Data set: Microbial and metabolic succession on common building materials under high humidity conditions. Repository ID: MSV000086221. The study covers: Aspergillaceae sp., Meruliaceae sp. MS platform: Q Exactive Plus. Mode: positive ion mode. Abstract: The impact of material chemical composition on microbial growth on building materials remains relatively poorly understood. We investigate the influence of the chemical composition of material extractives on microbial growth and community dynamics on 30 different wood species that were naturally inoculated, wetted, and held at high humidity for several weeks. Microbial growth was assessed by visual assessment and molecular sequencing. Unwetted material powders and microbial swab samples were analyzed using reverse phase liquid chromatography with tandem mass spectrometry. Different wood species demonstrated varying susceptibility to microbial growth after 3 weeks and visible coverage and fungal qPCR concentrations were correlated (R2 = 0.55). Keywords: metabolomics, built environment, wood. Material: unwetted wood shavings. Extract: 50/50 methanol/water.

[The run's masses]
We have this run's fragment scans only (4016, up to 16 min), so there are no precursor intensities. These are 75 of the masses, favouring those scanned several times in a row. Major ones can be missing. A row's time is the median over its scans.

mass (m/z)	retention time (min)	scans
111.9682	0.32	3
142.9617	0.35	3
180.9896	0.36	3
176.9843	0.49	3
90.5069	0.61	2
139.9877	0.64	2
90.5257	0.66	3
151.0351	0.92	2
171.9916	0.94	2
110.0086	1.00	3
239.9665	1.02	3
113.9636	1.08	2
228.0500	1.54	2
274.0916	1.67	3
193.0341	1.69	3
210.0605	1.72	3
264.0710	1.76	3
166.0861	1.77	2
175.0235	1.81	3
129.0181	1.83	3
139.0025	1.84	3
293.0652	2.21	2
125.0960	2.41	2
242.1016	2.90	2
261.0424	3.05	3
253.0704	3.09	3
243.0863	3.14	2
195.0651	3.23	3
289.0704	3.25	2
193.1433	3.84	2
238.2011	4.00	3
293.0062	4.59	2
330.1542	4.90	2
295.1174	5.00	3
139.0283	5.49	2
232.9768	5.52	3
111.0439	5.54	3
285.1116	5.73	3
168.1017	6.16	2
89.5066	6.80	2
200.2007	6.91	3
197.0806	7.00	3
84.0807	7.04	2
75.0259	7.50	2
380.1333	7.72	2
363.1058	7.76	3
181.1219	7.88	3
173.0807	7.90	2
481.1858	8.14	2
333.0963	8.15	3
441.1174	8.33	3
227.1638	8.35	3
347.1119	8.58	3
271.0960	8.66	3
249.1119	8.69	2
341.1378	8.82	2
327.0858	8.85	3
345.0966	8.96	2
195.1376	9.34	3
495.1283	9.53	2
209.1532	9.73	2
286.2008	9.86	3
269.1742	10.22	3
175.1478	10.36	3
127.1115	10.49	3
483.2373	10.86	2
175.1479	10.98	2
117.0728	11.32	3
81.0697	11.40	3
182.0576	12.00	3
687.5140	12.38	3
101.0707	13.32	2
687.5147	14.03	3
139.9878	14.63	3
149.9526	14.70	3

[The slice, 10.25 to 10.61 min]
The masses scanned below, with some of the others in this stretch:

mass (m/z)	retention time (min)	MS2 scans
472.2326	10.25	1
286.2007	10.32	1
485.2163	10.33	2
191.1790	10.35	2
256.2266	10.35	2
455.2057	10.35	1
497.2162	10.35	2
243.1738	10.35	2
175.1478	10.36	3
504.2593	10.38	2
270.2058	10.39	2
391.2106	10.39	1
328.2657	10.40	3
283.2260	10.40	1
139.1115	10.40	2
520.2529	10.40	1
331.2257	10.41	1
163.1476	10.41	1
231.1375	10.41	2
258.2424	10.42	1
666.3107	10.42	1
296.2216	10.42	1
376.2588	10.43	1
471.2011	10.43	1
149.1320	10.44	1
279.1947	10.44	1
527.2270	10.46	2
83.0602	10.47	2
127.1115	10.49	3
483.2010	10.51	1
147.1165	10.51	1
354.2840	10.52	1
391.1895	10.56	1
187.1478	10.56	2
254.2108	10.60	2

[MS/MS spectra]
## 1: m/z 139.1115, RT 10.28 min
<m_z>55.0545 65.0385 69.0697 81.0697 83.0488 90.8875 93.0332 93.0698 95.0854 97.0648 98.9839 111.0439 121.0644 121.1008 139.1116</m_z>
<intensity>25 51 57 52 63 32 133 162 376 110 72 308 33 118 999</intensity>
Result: Ion formula C9H15O+; adduct and structure open.
Peak assignments: 55.0545 C4H7+ (C5H8O lost); 65.0385 C5H5+ (C4H10O lost); 69.0697 C5H9+ (C4H6O lost); 81.0697 C6H9+ (C3H6O lost); 83.0488 C5H7O+ (C4H8 lost); 93.0698 C7H9+ (C2H6O lost); 95.0854 C7H11+ (C2H4O lost); 97.0648 C6H9O+ (C3H6 lost); 121.1008 C9H13+ (H2O lost); 139.1116 C9H15O+ (precursor)

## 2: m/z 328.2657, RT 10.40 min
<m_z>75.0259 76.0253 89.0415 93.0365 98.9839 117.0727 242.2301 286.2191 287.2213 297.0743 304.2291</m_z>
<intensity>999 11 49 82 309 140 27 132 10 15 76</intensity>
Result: Best ion formula, uncertain: C19H38NOS+. A better scan would help confirm this.
Peak assignments: 75.0259 C3H7S+; 89.0415 C4H9S+; 93.0365 C3H9OS+; 117.0727 C6H13S+; 286.2191 C16H32NOS+ (C3H6 lost)

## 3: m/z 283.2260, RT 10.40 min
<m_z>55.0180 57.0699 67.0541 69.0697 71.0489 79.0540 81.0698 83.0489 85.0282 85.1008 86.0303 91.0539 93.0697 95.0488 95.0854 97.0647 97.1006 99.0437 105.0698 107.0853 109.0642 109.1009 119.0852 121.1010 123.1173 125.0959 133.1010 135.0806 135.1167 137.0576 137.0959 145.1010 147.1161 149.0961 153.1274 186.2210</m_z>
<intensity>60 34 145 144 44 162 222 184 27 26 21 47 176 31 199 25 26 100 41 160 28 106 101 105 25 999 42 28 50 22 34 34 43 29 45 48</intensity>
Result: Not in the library, but it fragments like Chaulmoogric Acid (O=C(O)CCCCCCCCCCCCC1C=CCC1) offset by +1.9793 = +O -CH2. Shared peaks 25, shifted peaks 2. Likely C17H30O3, observed as [M+H]+. The formula is firmer than the structure.
Peak assignments: 55.0180 C3H3O+; 57.0699 C4H9+; 67.0541 C5H7+; 69.0697 C5H9+; 71.0489 C4H7O+; 79.0540 C6H7+; 81.0698 C6H9+; 83.0489 C5H7O+; 85.0282 C4H5O2+; 91.0539 C7H7+; 93.0697 C7H9+; 95.0488 C6H7O+; 95.0854 C7H11+; 97.0647 C6H9O+; 97.1006 C7H13+; 99.0437 C5H7O2+; 105.0698 C8H9+; 107.0853 C8H11+; 109.0642 C7H9O+; 109.1009 C8H13+; 119.0852 C9H11+; 121.1010 C9H13+; 123.1173 C9H15+; 125.0959 C8H13O+; 133.1010 C10H13+; 135.0806 C9H11O+; 135.1167 C10H15+; 137.0959 C9H13O+; 145.1010 C11H13+; 147.1161 C11H15+; 149.0961 C10H13O+

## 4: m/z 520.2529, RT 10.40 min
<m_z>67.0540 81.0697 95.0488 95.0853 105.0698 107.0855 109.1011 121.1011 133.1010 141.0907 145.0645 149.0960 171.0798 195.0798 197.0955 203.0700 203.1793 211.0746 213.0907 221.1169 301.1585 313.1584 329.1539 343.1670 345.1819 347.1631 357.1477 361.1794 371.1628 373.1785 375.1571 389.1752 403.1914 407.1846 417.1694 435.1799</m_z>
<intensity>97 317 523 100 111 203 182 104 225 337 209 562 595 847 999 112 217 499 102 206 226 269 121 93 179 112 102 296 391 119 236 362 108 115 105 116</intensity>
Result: Best ion formula, uncertain: C27H38NO9+.
Peak assignments: 67.0540 C5H7+; 81.0697 C6H9+; 95.0488 C6H7O+; 95.0853 C7H11+; 105.0698 C8H9+; 107.0855 C8H11+; 109.1011 C8H13+; 121.1011 C9H13+; 133.1010 C10H13+; 141.0907 C8H13O2+; 145.0645 C10H9O+; 149.0960 C10H13O+; 171.0798 C12H11O+; 195.0798 C14H11O+; 197.0955 C14H13O+; 203.0700 C12H11O3+; 203.1793 C15H23+; 211.0746 C14H11O2+; 213.0907 C14H13O2+; 221.1169 C13H17O3+; 357.1477 C24H21O3+; 361.1794 C24H25O3+; 371.1628 C25H23O3+; 373.1785 C25H25O3+; 375.1571 C24H23O4+; 389.1752 C25H25O4+; 407.1846 C25H27O5+; 417.1694 C26H25O5+; 435.1799 C26H27O6+

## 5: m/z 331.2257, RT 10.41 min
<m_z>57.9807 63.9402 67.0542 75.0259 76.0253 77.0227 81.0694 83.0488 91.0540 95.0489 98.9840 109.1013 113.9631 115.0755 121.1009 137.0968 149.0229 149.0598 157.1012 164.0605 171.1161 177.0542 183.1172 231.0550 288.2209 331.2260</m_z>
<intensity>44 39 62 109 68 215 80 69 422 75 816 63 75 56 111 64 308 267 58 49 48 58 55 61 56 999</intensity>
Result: Best ion formula, uncertain: C21H31O3+.
Peak assignments: 67.0542 C5H7+; 77.0227 C2H5O3+; 81.0694 C6H9+; 83.0488 C5H7O+; 91.0540 C7H7+; 95.0489 C6H7O+; 109.1013 C8H13+; 115.0755 C6H11O2+; 121.1009 C9H13+; 137.0968 C9H13O+; 149.0229 C8H5O3+; 149.0598 C9H9O2+; 157.1012 C12H13+; 171.1161 C13H15+; 177.0542 C10H9O3+; 183.1172 C14H15+; 331.2260 C21H31O3+ (precursor)

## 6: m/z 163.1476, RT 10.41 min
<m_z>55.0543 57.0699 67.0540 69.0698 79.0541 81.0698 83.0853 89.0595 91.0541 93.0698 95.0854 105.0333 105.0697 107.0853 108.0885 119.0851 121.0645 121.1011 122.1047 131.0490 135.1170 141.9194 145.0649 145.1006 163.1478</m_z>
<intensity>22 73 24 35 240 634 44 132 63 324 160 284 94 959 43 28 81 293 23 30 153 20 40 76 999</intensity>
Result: Ion formula C12H19+; adduct and structure open.
Peak assignments: 57.0699 C4H9+; 79.0541 C6H7+ (C6H12 lost); 81.0698 C6H9+ (C6H10 lost); 83.0853 C6H11+ (C6H8 lost); 91.0541 C7H7+ (C5H12 lost); 93.0698 C7H9+ (C5H10 lost); 95.0854 C7H11+ (C5H8 lost); 105.0697 C8H9+ (C4H10 lost); 107.0853 C8H11+ (C4H8 lost); 121.1011 C9H13+ (C3H6 lost); 135.1170 C10H15+ (C2H4 lost); 163.1478 C12H19+ (precursor)

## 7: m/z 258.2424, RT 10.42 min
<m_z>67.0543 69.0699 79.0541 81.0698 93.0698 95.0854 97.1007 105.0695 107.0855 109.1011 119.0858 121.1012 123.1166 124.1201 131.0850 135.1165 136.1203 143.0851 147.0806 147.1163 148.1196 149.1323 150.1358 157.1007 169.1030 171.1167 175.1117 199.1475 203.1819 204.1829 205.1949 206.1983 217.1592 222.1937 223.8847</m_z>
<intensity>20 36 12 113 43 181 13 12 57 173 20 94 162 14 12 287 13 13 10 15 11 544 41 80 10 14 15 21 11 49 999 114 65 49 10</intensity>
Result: [M+NH4]+ of C15H28O2; best candidate, uncertain: CC(C)(O)C1CCC2(C)CCCC(C)(O)C2C1.
Ranked candidates for C15H28O2 [M+NH4]+: CC(C)(O)C1CCC2(C)CCCC(C)(O)C2C1: 0.63; Auberganol, CC1C(O)CCC2(C)CCC(C(C)(C)O)CC12: 0.05; Cyclonerodiol, CC(C)=CCCC(C)(O)C1CCC(C)(O)C1C: 0.04; other: 0.28
Peak assignments: 81.0698 C6H9+; 93.0698 C7H9+; 95.0854 C7H11+; 107.0855 C8H11+; 109.1011 C8H13+; 121.1012 C9H13+; 123.1166 C9H15+; 135.1165 C10H15+; 205.1949 C15H25+ (2 H2O + NH3 lost)

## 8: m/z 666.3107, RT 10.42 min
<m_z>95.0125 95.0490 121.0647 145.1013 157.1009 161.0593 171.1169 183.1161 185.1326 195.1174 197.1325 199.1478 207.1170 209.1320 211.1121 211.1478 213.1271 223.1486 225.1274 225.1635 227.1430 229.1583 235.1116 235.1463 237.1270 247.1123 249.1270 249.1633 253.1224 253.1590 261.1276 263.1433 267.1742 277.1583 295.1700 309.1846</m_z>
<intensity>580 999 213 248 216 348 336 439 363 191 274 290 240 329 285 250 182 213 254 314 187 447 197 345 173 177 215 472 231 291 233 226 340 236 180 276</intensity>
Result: Best ion formula, uncertain: C33H48NO13+.
Peak assignments: 95.0125 C5H3O2+; 95.0490 C6H7O+; 121.0647 C8H9O+; 145.1013 C11H13+; 157.1009 C12H13+; 161.0593 C10H9O2+; 171.1169 C13H15+; 183.1161 C14H15+; 185.1326 C14H17+; 195.1174 C15H15+; 197.1325 C15H17+; 199.1478 C15H19+; 207.1170 C16H15+; 209.1320 C16H17+; 211.1121 C15H15O+; 211.1478 C16H19+; 213.1271 C15H17O+; 223.1486 C17H19+; 225.1274 C16H17O+; 225.1635 C17H21+; 227.1430 C16H19O+; 229.1583 C16H21O+; 235.1116 C17H15O+; 237.1270 C17H17O+; 247.1123 C18H15O+; 249.1270 C18H17O+; 249.1633 C19H21+; 253.1224 C17H17O2+; 253.1590 C18H21O+; 261.1276 C19H17O+; 263.1433 C19H19O+; 267.1742 C19H23O+; 277.1583 C20H21O+; 295.1700 C20H23O2+; 309.1846 C21H25O2+

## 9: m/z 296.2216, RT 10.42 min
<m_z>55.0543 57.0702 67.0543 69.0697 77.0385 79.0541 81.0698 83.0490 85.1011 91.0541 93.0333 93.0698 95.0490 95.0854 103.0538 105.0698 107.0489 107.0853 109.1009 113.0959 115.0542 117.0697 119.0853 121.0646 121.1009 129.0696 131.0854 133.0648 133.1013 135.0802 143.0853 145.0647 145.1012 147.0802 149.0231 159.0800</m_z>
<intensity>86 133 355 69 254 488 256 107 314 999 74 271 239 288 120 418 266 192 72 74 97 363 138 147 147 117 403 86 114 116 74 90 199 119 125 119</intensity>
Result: Ion formula C17H30NO3+; adduct and structure open.
Peak assignments: 55.0543 C4H7+; 57.0702 C4H9+; 67.0543 C5H7+; 69.0697 C5H9+; 77.0385 C6H5+; 79.0541 C6H7+; 81.0698 C6H9+; 83.0490 C5H7O+; 85.1011 C6H13+; 91.0541 C7H7+; 93.0333 C6H5O+; 93.0698 C7H9+; 95.0490 C6H7O+; 95.0854 C7H11+; 103.0538 C8H7+; 105.0698 C8H9+; 107.0489 C7H7O+; 107.0853 C8H11+; 109.1009 C8H13+; 113.0959 C7H13O+; 115.0542 C9H7+; 117.0697 C9H9+; 119.0853 C9H11+; 121.0646 C8H9O+; 121.1009 C9H13+; 129.0696 C10H9+; 131.0854 C10H11+; 133.0648 C9H9O+; 133.1013 C10H13+; 135.0802 C9H11O+; 143.0853 C11H11+; 145.0647 C10H9O+; 145.1012 C11H13+; 147.0802 C10H11O+; 159.0800 C11H11O+

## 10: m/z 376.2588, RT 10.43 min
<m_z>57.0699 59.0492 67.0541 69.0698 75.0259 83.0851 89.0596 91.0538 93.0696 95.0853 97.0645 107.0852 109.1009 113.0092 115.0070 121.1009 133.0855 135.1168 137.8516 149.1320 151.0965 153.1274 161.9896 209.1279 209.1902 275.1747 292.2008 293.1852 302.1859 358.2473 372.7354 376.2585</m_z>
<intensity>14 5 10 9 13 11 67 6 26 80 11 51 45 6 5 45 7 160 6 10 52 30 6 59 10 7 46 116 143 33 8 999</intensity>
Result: C21H34N3O3+; most likely C21H33N3O3 as [M+H]+. No structure assigned.
Ranked candidates for C21H33N3O3 [M+H]+: CC(C)(C)C(=O)Nc1cc(NC(=O)C(C)(C)C)cc(NC(=O)C(C)(C)C)c1: 0.39; N-[3,5-bis(2-methylbutanoylamino)phenyl]-2-methylbutanamide, CCC(C)C(=O)Nc1cc(NC(=O)C(C)CC)cc(NC(=O)C(C)CC)c1: 0.05; other: 0.56
Peak assignments: 57.0699 C4H9+; 67.0541 C5H7+; 69.0698 C5H9+; 83.0851 C6H11+; 91.0538 C7H7+; 93.0696 C7H9+; 95.0853 C7H11+; 97.0645 C6H9O+; 107.0852 C8H11+; 109.1009 C8H13+; 121.1009 C9H13+; 135.1168 C10H15+; 149.1320 C11H17+; 153.1274 C10H17O+; 209.1279 C11H17N2O2+; 209.1902 C14H25O+; 275.1747 C16H23N2O2+; 292.2008 C16H26N3O2+ (C5H8O lost); 293.1852 C16H25N2O3+ (C5H9N lost); 302.1859 C17H24N3O2+ (C4H10O lost); 358.2473 C21H32N3O2+ (H2O lost); 376.2585 C21H34N3O3+ (precursor)

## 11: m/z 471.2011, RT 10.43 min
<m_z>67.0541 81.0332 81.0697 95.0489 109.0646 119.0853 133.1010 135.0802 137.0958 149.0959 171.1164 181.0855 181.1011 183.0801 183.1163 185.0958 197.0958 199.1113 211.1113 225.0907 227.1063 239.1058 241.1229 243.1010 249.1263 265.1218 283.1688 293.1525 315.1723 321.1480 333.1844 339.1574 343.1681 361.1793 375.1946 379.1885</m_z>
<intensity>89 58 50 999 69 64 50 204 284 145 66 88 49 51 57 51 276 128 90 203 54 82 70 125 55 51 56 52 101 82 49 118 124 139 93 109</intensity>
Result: Best ion formula, uncertain: C26H31O8+.
Peak assignments: 67.0541 C5H7+; 81.0332 C5H5O+; 81.0697 C6H9+; 95.0489 C6H7O+; 109.0646 C7H9O+; 119.0853 C9H11+; 133.1010 C10H13+; 135.0802 C9H11O+; 137.0958 C9H13O+; 149.0959 C10H13O+; 171.1164 C13H15+; 181.0855 C10H13O3+; 181.1011 C14H13+; 183.0801 C13H11O+; 183.1163 C14H15+; 185.0958 C13H13O+; 197.0958 C14H13O+; 199.1113 C14H15O+; 211.1113 C15H15O+; 225.0907 C15H13O2+; 227.1063 C15H15O2+; 239.1058 C16H15O2+; 241.1229 C16H17O2+; 243.1010 C15H15O3+; 249.1263 C18H17O+; 265.1218 C18H17O2+; 283.1688 C19H23O2+; 293.1525 C20H21O2+; 321.1480 C21H21O3+; 333.1844 C23H25O2+; 339.1574 C21H23O4+; 343.1681 C24H23O2+; 361.1793 C24H25O3+; 375.1946 C25H27O3+ (CH4O5 lost); 379.1885 C24H27O4+ (C2H4O4 lost)

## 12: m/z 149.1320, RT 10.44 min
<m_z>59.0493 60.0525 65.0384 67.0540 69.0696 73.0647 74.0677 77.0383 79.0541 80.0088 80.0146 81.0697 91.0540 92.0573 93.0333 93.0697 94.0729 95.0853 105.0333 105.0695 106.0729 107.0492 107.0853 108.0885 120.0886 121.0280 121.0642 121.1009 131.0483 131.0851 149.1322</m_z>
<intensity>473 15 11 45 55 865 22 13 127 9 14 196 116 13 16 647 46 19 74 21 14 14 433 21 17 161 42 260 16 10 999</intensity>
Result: Ion formula C11H17+; adduct and structure open.
Ranked candidates for C11H18O [M+H-H2O]+: Nopol, CC1(C)C2CC=C(CCO)C1C2: 0.04; 3-[(1S)-4-methylcyclohex-3-en-1-yl]but-2-en-1-ol, CC1=CCC(C(C)=CCO)CC1: 0.04; other: 0.92
Peak assignments: 67.0540 C5H7+ (C6H10 lost); 69.0696 C5H9+ (C6H8 lost); 79.0541 C6H7+ (C5H10 lost); 81.0697 C6H9+ (C5H8 lost); 91.0540 C7H7+ (C4H10 lost); 93.0697 C7H9+ (C4H8 lost); 107.0853 C8H11+ (C3H6 lost); 121.1009 C9H13+ (C2H4 lost); 149.1322 C11H17+ (precursor)

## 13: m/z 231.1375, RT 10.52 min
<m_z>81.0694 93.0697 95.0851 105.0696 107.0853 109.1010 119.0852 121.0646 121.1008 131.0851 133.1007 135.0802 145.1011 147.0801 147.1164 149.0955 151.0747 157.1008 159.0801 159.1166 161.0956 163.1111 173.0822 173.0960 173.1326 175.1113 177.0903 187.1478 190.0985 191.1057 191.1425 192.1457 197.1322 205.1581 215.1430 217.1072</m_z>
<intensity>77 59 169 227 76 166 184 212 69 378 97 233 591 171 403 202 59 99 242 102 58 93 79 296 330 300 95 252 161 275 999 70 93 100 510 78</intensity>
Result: Ion formula C15H19O2+; adduct and structure open.
Peak assignments: 81.0694 C6H9+; 93.0697 C7H9+; 95.0851 C7H11+; 105.0696 C8H9+; 107.0853 C8H11+; 109.1010 C8H13+; 119.0852 C9H11+; 121.0646 C8H9O+; 121.1008 C9H13+; 131.0851 C10H11+; 133.1007 C10H13+ (C5H6O2 lost); 135.0802 C9H11O+ (C6H8O lost); 145.1011 C11H13+ (C4H6O2 lost); 147.0801 C10H11O+ (C5H8O lost); 147.1164 C11H15+ (C4H4O2 lost); 149.0955 C10H13O+ (C5H6O lost); 151.0747 C9H11O2+ (C6H8 lost); 157.1008 C12H13+ (C3H6O2 lost); 159.0801 C11H11O+ (C4H8O lost); 159.1166 C12H15+ (C3H4O2 lost); 161.0956 C11H13O+ (C4H6O lost); 163.1111 C11H15O+ (C4H4O lost); 173.0960 C12H13O+ (C3H6O lost); 173.1326 C13H17+ (C2H2O2 lost); 175.1113 C12H15O+ (C3H4O lost); 177.0903 C11H13O2+ (C4H6 lost); 187.1478 C14H19+ (CO2 lost); 190.0985 C12H14O2+•; 191.1057 C12H15O2+ (C3H4 lost)

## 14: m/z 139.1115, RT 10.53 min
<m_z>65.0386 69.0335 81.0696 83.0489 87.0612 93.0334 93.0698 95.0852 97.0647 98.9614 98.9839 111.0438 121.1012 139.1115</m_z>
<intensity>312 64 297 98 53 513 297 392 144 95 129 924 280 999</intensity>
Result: Ion formula C9H15O+; adduct and structure open.
Peak assignments: 65.0386 C5H5+ (C4H10O lost); 69.0335 C4H5O+ (C5H10 lost); 81.0696 C6H9+ (C3H6O lost); 83.0489 C5H7O+ (C4H8 lost); 93.0698 C7H9+ (C2H6O lost); 95.0852 C7H11+ (C2H4O lost); 97.0647 C6H9O+ (C3H6 lost); 121.1012 C9H13+ (H2O lost); 139.1115 C9H15O+ (precursor)

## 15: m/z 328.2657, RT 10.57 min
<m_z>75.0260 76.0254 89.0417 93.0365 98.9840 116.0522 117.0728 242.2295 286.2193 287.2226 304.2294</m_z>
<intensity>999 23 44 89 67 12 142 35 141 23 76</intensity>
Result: Ranked ion formulas (unconfirmed): C19H38NOS+, score 0.40. Neutral losses: C3H6 to 286.2193.

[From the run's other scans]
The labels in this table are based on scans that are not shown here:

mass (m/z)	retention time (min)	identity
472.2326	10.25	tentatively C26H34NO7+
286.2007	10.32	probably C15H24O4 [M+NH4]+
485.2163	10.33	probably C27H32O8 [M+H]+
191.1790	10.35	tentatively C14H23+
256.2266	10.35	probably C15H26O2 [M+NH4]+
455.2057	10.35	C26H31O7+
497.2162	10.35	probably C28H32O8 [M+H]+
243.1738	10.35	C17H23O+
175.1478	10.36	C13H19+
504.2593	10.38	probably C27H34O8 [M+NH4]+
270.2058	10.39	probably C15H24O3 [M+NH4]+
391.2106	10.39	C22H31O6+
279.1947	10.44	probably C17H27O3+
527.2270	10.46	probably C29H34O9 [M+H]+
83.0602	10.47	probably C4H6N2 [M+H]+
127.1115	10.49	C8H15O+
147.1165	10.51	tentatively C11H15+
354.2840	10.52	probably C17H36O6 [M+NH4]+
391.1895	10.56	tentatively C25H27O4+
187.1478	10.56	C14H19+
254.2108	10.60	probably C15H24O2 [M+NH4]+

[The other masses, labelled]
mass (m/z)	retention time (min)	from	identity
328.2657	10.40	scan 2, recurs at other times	tentatively C19H38NOS+ (perhaps background, or a peak's tail)
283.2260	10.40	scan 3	probably C17H30O3 [M+H]+
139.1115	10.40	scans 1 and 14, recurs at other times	C9H15O+ (perhaps background, or a peak's tail)
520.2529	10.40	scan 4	tentatively C27H38NO9+
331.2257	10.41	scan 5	tentatively C21H31O3+
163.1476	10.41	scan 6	C12H19+
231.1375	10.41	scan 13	C15H19O2+
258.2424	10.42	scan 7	tentatively CC(C)(O)C1CCC2(C)CCCC(C)(O)C2C1, C15H28O2 [M+NH4]+
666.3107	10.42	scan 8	tentatively C33H48NO13+
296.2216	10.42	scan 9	C17H30NO3+
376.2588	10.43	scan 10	probably C21H33N3O3 [M+H]+
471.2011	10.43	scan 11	tentatively C26H31O8+
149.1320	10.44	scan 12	C11H17+
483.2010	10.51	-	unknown